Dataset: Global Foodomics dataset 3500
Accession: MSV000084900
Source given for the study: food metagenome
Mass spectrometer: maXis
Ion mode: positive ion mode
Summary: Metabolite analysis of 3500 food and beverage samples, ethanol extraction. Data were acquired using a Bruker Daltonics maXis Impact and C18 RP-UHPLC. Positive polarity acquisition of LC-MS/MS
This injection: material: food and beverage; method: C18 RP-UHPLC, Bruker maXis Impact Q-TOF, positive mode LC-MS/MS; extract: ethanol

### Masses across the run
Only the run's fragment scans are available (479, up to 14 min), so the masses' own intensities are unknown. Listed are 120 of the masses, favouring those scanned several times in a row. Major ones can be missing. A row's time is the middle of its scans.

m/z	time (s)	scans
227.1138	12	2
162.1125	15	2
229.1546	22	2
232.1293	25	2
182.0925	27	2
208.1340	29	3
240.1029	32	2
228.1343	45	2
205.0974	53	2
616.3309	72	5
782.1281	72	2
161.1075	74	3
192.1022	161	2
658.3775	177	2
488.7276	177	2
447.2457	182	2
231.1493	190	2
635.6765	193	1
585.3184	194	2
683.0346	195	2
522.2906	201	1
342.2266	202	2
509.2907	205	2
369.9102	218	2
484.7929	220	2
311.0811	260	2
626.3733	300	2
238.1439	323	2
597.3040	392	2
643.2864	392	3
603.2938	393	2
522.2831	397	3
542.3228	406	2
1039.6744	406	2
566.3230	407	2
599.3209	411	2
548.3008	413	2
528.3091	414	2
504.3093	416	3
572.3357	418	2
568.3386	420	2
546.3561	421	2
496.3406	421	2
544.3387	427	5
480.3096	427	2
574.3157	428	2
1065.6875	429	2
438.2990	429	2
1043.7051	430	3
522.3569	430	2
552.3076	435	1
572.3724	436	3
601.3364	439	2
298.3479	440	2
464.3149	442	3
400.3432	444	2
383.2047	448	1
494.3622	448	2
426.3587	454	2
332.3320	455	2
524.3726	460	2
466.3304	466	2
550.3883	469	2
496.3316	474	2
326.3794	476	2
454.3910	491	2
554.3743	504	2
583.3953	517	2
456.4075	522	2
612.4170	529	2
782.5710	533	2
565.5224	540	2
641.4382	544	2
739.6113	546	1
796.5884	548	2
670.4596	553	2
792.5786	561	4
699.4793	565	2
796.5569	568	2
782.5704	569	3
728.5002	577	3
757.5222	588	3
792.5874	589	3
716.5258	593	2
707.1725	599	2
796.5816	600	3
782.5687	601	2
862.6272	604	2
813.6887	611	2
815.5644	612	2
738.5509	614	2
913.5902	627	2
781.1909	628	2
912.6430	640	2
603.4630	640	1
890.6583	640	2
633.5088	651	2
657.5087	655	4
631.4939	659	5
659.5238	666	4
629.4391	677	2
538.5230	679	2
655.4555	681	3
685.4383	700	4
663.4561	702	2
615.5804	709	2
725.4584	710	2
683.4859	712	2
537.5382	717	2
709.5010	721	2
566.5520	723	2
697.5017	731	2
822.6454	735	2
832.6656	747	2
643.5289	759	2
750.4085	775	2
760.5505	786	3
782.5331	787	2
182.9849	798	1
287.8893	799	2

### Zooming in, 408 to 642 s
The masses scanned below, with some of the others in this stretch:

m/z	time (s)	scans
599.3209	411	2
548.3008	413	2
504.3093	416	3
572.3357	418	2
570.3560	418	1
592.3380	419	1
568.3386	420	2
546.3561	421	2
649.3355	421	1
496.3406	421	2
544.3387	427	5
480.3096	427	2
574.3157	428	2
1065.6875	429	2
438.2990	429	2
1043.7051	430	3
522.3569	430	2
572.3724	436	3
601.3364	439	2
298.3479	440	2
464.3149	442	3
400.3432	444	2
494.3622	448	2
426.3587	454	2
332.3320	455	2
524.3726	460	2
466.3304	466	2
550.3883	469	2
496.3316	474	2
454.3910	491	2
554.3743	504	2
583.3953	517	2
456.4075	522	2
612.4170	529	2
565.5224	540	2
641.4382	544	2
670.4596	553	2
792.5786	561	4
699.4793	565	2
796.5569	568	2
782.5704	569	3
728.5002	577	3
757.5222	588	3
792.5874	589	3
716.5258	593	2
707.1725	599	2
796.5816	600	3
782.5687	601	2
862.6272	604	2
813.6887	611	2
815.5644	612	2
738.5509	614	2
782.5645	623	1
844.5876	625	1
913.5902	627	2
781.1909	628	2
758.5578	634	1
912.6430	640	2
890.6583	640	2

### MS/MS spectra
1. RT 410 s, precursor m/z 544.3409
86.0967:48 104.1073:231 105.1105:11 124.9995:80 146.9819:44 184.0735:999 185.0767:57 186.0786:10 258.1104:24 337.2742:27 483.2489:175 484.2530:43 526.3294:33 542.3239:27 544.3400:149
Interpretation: Probably LPC 20:4, C28H50NO7P, as [M+H]+.
Peak formulas, by exact mass:
  m/z 86.0967 C5H12N+
  m/z 104.1073 C5H14NO+
  m/z 124.9995 C2H6O4P+
  m/z 544.3400 C28H51NO7P+ precursor

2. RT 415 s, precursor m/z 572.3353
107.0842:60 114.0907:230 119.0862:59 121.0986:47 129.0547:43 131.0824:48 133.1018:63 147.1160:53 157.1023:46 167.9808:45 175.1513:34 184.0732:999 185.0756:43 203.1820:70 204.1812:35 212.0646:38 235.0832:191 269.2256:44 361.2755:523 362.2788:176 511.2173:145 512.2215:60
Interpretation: Ion formula probably C29H51NO8P+.
Peak formulas, by exact mass:
  m/z 114.0907 C6H12NO+
  m/z 119.0862 C9H11+
  m/z 129.0547 C6H9O3+
  m/z 133.1018 C10H13+
  m/z 147.1160 C11H15+
  m/z 157.1023 C12H13+
  m/z 235.0832 C12H13NO4+•
  m/z 269.2256 C20H29+
  m/z 361.2755 C23H37O3+

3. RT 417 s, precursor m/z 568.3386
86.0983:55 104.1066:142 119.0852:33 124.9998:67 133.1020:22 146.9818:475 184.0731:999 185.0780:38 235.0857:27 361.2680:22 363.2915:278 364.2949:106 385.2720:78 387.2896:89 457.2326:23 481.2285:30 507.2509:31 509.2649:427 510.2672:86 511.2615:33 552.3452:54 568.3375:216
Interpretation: Ion formula probably C28H52NNaO7P+. Likely class: Glycerophospholipids.
Peak formulas, by exact mass:
  m/z 104.1066 C5H14NO+
  m/z 146.9818 C2H5NaO4P+
  m/z 363.2915 C23H39O3+
  m/z 387.2896 C25H39O3+
  m/z 509.2649 C25H43NaO7P+ (loss of C3H9N)
  m/z 568.3375 C28H52NNaO7P+ precursor

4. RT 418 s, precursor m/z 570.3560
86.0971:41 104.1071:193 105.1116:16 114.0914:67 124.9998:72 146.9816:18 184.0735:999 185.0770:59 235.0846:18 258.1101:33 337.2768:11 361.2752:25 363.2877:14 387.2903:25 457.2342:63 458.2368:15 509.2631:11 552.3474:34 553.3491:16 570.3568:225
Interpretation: lysophosphatidylcholine; LPC 22:5; C30H52NO7P; [M+H]+.
Peak formulas, by exact mass:
  m/z 86.0971 C5H12N+
  m/z 104.1071 C5H14NO+
  m/z 114.0914 C6H12NO+
  m/z 124.9998 C2H6O4P+
  m/z 457.2342 C23H38O7P+
  m/z 570.3568 C30H53NO7P+ precursor

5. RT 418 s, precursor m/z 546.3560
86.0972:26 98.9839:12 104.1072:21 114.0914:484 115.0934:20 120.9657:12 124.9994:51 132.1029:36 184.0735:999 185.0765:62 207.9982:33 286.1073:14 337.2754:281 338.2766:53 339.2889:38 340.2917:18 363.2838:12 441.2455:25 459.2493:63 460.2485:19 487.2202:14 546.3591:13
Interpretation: lysophosphatidylcholine; LPC 20:3; C28H52NO7P; [M+H]+.
Peak formulas, by exact mass:
  m/z 114.0914 C6H12NO+
  m/z 124.9994 C2H6O4P+
  m/z 337.2754 C21H37O3+
  m/z 459.2493 C23H40O7P+ (loss of C5H13N)
  m/z 546.3591 C28H53NO7P+ precursor

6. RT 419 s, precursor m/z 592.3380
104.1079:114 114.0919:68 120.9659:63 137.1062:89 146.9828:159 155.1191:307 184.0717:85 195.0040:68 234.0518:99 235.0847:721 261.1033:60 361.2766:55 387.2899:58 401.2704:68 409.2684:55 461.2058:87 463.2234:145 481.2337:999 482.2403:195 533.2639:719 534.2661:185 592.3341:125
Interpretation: Elutes with scan 4, and together they fit one molecule, C30H52NO7P, as [M+H]+ there and [M+Na]+ here. A weak lead: LPC 22:5, C30H52NO7P, [M+Na]+. This scan alone may not settle the call.
Peak formulas, by exact mass:
  m/z 104.1079 C5H14NO+
  m/z 114.0919 C6H12NO+
  m/z 146.9828 C2H5NaO4P+
  m/z 195.0040 C3H9NaO6P+
  m/z 235.0847 C12H13NO4+•
  m/z 387.2899 C25H39O3+
  m/z 401.2704 C25H37O4+
  m/z 461.2058 C23H35NaO6P+
  m/z 463.2234 C23H37NaO6P+
  m/z 482.2403 C23H40NaO7P+•
  m/z 533.2639 C27H43NaO7P+ (loss of C3H9N)
  m/z 592.3341 C30H52NNaO7P+ precursor

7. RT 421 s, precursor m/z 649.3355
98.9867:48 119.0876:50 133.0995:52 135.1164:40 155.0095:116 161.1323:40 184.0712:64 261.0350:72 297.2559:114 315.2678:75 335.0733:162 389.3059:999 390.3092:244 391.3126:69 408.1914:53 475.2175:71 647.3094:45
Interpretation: A weak lead: LPI 22:4, C31H53O12P, [M+H]+.
Peak formulas, by exact mass:
  m/z 161.1323 C12H17+
  m/z 315.2678 C22H35O+
  m/z 335.0733 C9H20O11P+
  m/z 389.3059 C25H41O3+

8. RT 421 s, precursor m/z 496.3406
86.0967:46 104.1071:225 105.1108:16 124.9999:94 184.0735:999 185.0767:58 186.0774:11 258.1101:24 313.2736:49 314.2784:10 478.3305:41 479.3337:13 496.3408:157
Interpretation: [M+H]+ of LPC 16:0, C24H50NO7P (rule-based lipid annotation).
Peak formulas, by exact mass:
  m/z 86.0967 C5H12N+
  m/z 104.1071 C5H14NO+
  m/z 124.9999 C2H6O4P+
  m/z 313.2736 C19H37O3+
  m/z 478.3305 C24H49NO6P+ (loss of H2O)
  m/z 496.3408 C24H51NO7P+ precursor

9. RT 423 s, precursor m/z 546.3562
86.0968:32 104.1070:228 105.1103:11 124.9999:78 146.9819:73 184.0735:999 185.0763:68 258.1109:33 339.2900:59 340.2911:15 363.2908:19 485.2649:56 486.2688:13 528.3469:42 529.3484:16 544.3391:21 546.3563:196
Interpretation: Probably LPC 20:3, C28H52NO7P, as [M+H]+.
Peak formulas, by exact mass:
  m/z 104.1070 C5H14NO+
  m/z 124.9999 C2H6O4P+
  m/z 339.2900 C21H39O3+
  m/z 528.3469 C28H51NO6P+ (loss of H2O)
  m/z 546.3563 C28H53NO7P+ precursor

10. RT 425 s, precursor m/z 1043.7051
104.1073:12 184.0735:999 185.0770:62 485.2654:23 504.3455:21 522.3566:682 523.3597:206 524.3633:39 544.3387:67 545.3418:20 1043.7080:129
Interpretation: Composition C52H105N2O14P2+; not identified further. Likely class: Glycerophospholipids.

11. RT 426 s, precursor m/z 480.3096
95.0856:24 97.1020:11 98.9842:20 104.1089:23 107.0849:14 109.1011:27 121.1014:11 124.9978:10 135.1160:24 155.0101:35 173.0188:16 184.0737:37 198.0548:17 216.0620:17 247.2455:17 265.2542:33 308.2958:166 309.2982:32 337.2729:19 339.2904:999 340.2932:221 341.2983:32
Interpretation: Lipid: LPE 18:1 (C23H46NO7P, [M+H]+). Double-bond position and branching are not determined.
Peak formulas, by exact mass:
  m/z 308.2958 C20H38NO+
  m/z 339.2904 C21H39O3+

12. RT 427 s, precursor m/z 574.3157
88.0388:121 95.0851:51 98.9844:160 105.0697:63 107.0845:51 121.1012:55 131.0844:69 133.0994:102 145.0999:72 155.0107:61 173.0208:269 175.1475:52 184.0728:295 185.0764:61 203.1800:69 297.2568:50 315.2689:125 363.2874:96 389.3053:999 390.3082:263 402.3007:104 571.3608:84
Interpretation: A weak lead: LPS 22:4, C28H48NO9P, [M+H]+.
Peak formulas, by exact mass:
  m/z 88.0388 C3H6NO2+
  m/z 95.0851 C7H11+
  m/z 98.9844 H4O4P+
  m/z 105.0697 C8H9+
  m/z 121.1012 C9H13+
  m/z 155.0107 C3H8O5P+
  m/z 173.0208 C3H10O6P+
  m/z 175.1475 C13H19+
  m/z 203.1800 C15H23+
  m/z 297.2568 C22H33+
  m/z 315.2689 C22H35O+
  m/z 389.3053 C25H41O3+
  m/z 402.3007 C25H40NO3+

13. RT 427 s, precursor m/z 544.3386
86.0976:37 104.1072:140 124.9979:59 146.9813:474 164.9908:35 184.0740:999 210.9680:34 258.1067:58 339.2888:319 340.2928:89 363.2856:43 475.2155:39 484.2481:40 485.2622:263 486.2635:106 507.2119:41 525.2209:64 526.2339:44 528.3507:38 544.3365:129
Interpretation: Composition C26H52NNaO7P+; not identified further. Likely class: Glycerophospholipids.
Peak formulas, by exact mass:
  m/z 104.1072 C5H14NO+
  m/z 146.9813 C2H5NaO4P+
  m/z 363.2856 C21H40NaO3+
  m/z 485.2622 C23H43NaO7P+ (loss of C3H9N)
  m/z 544.3365 C26H52NNaO7P+ precursor

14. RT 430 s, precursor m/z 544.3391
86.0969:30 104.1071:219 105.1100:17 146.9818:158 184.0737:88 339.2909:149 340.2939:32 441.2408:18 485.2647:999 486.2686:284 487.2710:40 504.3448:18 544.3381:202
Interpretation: Ion C26H52NNaO7P+, likely [M+Na]+ of C26H52NO7P; structure open. Likely class: Glycerophospholipids.
Peak formulas, by exact mass:
  m/z 104.1071 C5H14NO+
  m/z 146.9818 C2H5NaO4P+
  m/z 339.2909 C21H39O3+
  m/z 485.2647 C23H43NaO7P+ (loss of C3H9N)
  m/z 544.3381 C26H52NNaO7P+ precursor

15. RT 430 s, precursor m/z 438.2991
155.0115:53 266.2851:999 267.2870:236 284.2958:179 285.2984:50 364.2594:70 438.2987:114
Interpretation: Ion C21H45NO6P+, likely [M+H]+ of C21H44NO6P; structure open. Likely class: Glycerophospholipids.
Peak formulas, by exact mass:
  m/z 155.0115 C3H8O5P+
  m/z 266.2851 C18H36N+
  m/z 284.2958 C18H38NO+
  m/z 438.2987 C21H45NO6P+ precursor

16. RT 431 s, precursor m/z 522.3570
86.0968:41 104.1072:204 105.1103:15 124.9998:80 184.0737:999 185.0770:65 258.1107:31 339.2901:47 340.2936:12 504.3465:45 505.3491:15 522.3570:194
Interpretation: Elutes with scan 14, and the two masses fit one molecule, C26H52NO7P, as [M+Na]+ there and [M+H]+ here. Fragments are those of a lysophosphatidylcholine. Mass fits LPC 18:1, C26H52NO7P, as [M+H]+.
Peak formulas, by exact mass:
  m/z 86.0968 C5H12N+
  m/z 104.1072 C5H14NO+
  m/z 124.9998 C2H6O4P+
  m/z 339.2901 C21H39O3+
  m/z 504.3465 C26H51NO6P+ (loss of H2O)
  m/z 522.3570 C26H53NO7P+ precursor

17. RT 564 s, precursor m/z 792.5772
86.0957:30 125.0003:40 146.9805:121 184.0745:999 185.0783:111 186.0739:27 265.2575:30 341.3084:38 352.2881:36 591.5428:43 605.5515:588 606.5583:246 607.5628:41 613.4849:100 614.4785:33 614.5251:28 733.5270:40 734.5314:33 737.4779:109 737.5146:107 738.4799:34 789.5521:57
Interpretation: Ion formula probably C42H83NO10P+. This spectrum alone may not be enough to confirm it.
Peak formulas, by exact mass:
  m/z 146.9805 C3HNO6+•
  m/z 605.5515 C39H73O4+
  m/z 606.5583 C35H77NO4P+
  m/z 613.4849 C39H65O5+

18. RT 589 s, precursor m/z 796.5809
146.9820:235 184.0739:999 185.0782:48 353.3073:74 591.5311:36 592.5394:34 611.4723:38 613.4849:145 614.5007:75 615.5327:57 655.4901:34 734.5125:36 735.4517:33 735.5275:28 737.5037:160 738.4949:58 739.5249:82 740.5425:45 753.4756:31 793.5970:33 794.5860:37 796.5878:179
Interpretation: Ion formula probably C45H83NO8P+.
Peak formulas, by exact mass:
  m/z 613.4849 C39H65O5+
  m/z 615.5327 C40H71O4+
  m/z 739.5249 C42H76O8P+ (loss of C3H7N)

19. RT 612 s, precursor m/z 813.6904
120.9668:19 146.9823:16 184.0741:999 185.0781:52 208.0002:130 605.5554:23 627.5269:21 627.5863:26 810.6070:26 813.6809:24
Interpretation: Lipid: SM 42:2;O2 (C47H93N2O6P, [M+H]+).
Peak formulas, by exact mass:
  m/z 208.0002 C5H7NO6P+
  m/z 813.6809 C47H94N2O6P+ precursor

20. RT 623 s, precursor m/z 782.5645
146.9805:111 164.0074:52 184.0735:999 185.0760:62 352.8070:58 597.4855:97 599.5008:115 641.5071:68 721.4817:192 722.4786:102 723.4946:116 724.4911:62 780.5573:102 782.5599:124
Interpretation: Ion formula probably C42H82NNaO8P+. This scan alone may not settle the call.
Peak formulas, by exact mass:
  m/z 599.5008 C37H68NaO4+
  m/z 723.4946 C39H73NaO8P+ (loss of C3H9N)
  m/z 724.4911 C38H72NNaO8P+ (loss of C4H10)

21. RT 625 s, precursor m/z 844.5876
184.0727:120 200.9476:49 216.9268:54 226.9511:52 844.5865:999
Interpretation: Ion formula probably C49H83NO8P+.

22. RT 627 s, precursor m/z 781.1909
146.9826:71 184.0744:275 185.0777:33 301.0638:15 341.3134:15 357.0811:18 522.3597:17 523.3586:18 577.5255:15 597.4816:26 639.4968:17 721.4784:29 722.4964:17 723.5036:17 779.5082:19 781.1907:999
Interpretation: Likely siloxane background ion. This scan alone may not settle the call.

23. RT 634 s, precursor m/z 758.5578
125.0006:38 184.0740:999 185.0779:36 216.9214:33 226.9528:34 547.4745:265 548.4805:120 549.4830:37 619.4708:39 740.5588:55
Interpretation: Ranked ion formulas (unconfirmed): C43H77NNaO8+ 0.09. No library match.

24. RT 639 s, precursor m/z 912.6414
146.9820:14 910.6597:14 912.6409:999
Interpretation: Composition C48H91NNaO13+; not identified further. This ion alone may not settle the call.

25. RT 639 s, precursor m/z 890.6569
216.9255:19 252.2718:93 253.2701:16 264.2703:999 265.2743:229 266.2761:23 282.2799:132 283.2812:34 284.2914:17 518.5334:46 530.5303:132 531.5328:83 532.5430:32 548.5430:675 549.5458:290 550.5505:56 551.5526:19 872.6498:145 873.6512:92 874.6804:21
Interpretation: Ion C48H92NO13+, likely [M+H]+ of C48H91NO13; structure open. Likely class: Sphingolipids.
Peak formulas, by exact mass:
  m/z 264.2703 C18H34N+
  m/z 282.2799 C18H36NO+
  m/z 530.5303 C36H68NO+
  m/z 548.5430 C36H70NO2+
  m/z 872.6498 C48H90NO12+ (loss of H2O)

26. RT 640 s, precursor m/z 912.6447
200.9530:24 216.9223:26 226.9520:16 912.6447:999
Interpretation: Elutes with scan 25, and the two masses fit one molecule, C48H91NO13, as [M+H]+ there and [M+Na]+ here. The ion is then C48H91NNaO13+.

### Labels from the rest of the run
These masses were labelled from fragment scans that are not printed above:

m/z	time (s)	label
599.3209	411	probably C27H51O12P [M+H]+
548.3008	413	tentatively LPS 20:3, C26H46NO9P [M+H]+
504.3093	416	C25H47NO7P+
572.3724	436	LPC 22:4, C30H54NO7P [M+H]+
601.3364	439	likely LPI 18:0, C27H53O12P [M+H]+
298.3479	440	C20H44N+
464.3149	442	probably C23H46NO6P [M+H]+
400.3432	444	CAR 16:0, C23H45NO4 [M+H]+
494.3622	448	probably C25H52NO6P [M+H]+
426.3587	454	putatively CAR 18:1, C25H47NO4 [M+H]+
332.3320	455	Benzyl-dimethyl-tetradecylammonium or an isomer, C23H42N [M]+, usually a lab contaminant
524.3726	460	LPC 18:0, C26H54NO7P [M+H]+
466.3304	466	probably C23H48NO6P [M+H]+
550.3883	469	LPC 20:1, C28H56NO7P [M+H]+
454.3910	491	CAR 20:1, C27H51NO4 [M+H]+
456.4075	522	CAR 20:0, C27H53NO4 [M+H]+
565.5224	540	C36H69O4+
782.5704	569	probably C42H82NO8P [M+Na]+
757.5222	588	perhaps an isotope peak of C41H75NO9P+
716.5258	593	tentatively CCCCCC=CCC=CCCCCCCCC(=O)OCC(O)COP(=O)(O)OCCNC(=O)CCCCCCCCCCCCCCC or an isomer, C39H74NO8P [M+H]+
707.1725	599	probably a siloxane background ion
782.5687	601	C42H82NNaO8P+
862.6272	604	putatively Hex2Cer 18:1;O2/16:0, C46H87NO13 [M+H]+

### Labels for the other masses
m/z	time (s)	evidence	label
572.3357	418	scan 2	tentatively C29H51NO8P+
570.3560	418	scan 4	LPC 22:5, C30H52NO7P [M+H]+
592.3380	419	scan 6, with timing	probably [M+Na]+ of the molecule that gives 570.3560 (LPC 22:5)
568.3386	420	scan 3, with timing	probably [M+Na]+ of the molecule that gives 546.3561 (LPC 20:3)
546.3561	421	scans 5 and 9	LPC 20:3, C28H52NO7P [M+H]+
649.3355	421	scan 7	tentatively LPI 22:4, C31H53O12P [M+H]+
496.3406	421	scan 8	LPC 16:0, C24H50NO7P [M+H]+
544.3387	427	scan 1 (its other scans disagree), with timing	likely LPC 20:4, C28H50NO7P [M+H]+, though it may just be [M+Na]+ of the molecule that gives 522.3569 (LPC 18:1)
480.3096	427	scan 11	LPE 18:1, C23H46NO7P [M+H]+
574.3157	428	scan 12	tentatively LPS 22:4, C28H48NO9P [M+H]+
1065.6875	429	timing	probably [2M+Na]+ of the molecule that gives 522.3569 (LPC 18:1)
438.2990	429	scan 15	probably C21H44NO6P [M+H]+
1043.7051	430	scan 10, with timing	probably [2M+H]+ of the molecule that gives 522.3569 (LPC 18:1)
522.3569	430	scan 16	LPC 18:1, C26H52NO7P [M+H]+
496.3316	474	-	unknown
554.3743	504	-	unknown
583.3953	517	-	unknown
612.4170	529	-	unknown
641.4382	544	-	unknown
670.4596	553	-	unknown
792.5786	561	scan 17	tentatively C42H83NO10P+
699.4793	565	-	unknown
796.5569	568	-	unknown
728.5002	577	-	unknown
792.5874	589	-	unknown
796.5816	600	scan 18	tentatively C45H83NO8P+
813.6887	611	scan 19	SM 42:2;O2, C47H93N2O6P [M+H]+
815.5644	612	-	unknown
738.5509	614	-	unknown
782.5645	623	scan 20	tentatively C42H82NNaO8P+
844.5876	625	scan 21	tentatively C49H83NO8P+
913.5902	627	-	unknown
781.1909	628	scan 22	probably a siloxane background ion
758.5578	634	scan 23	unknown
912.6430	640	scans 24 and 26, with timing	probably [M+Na]+ of the molecule that gives 890.6583 (C48H91NO13)
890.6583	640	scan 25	probably C48H91NO13 [M+H]+

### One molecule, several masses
- At 418 s, 2 masses probably come from one molecule, LPC 22:5 (C30H52NO7P): 570.3560 [M+H]+ and 592.3380 [M+Na]+.
- At 421 s, 2 masses probably come from one molecule, LPC 20:3 (C28H52NO7P): 546.3561 [M+H]+ and 568.3386 [M+Na]+.
- At 430 s, 3 masses probably come from one molecule, LPC 18:1 (C26H52NO7P): 522.3569 [M+H]+, 1043.7051 [2M+H]+ and 1065.6875 [2M+Na]+.
- At 640 s, 2 masses probably come from one molecule, C48H91NO13: 890.6583 [M+H]+ and 912.6430 [M+Na]+.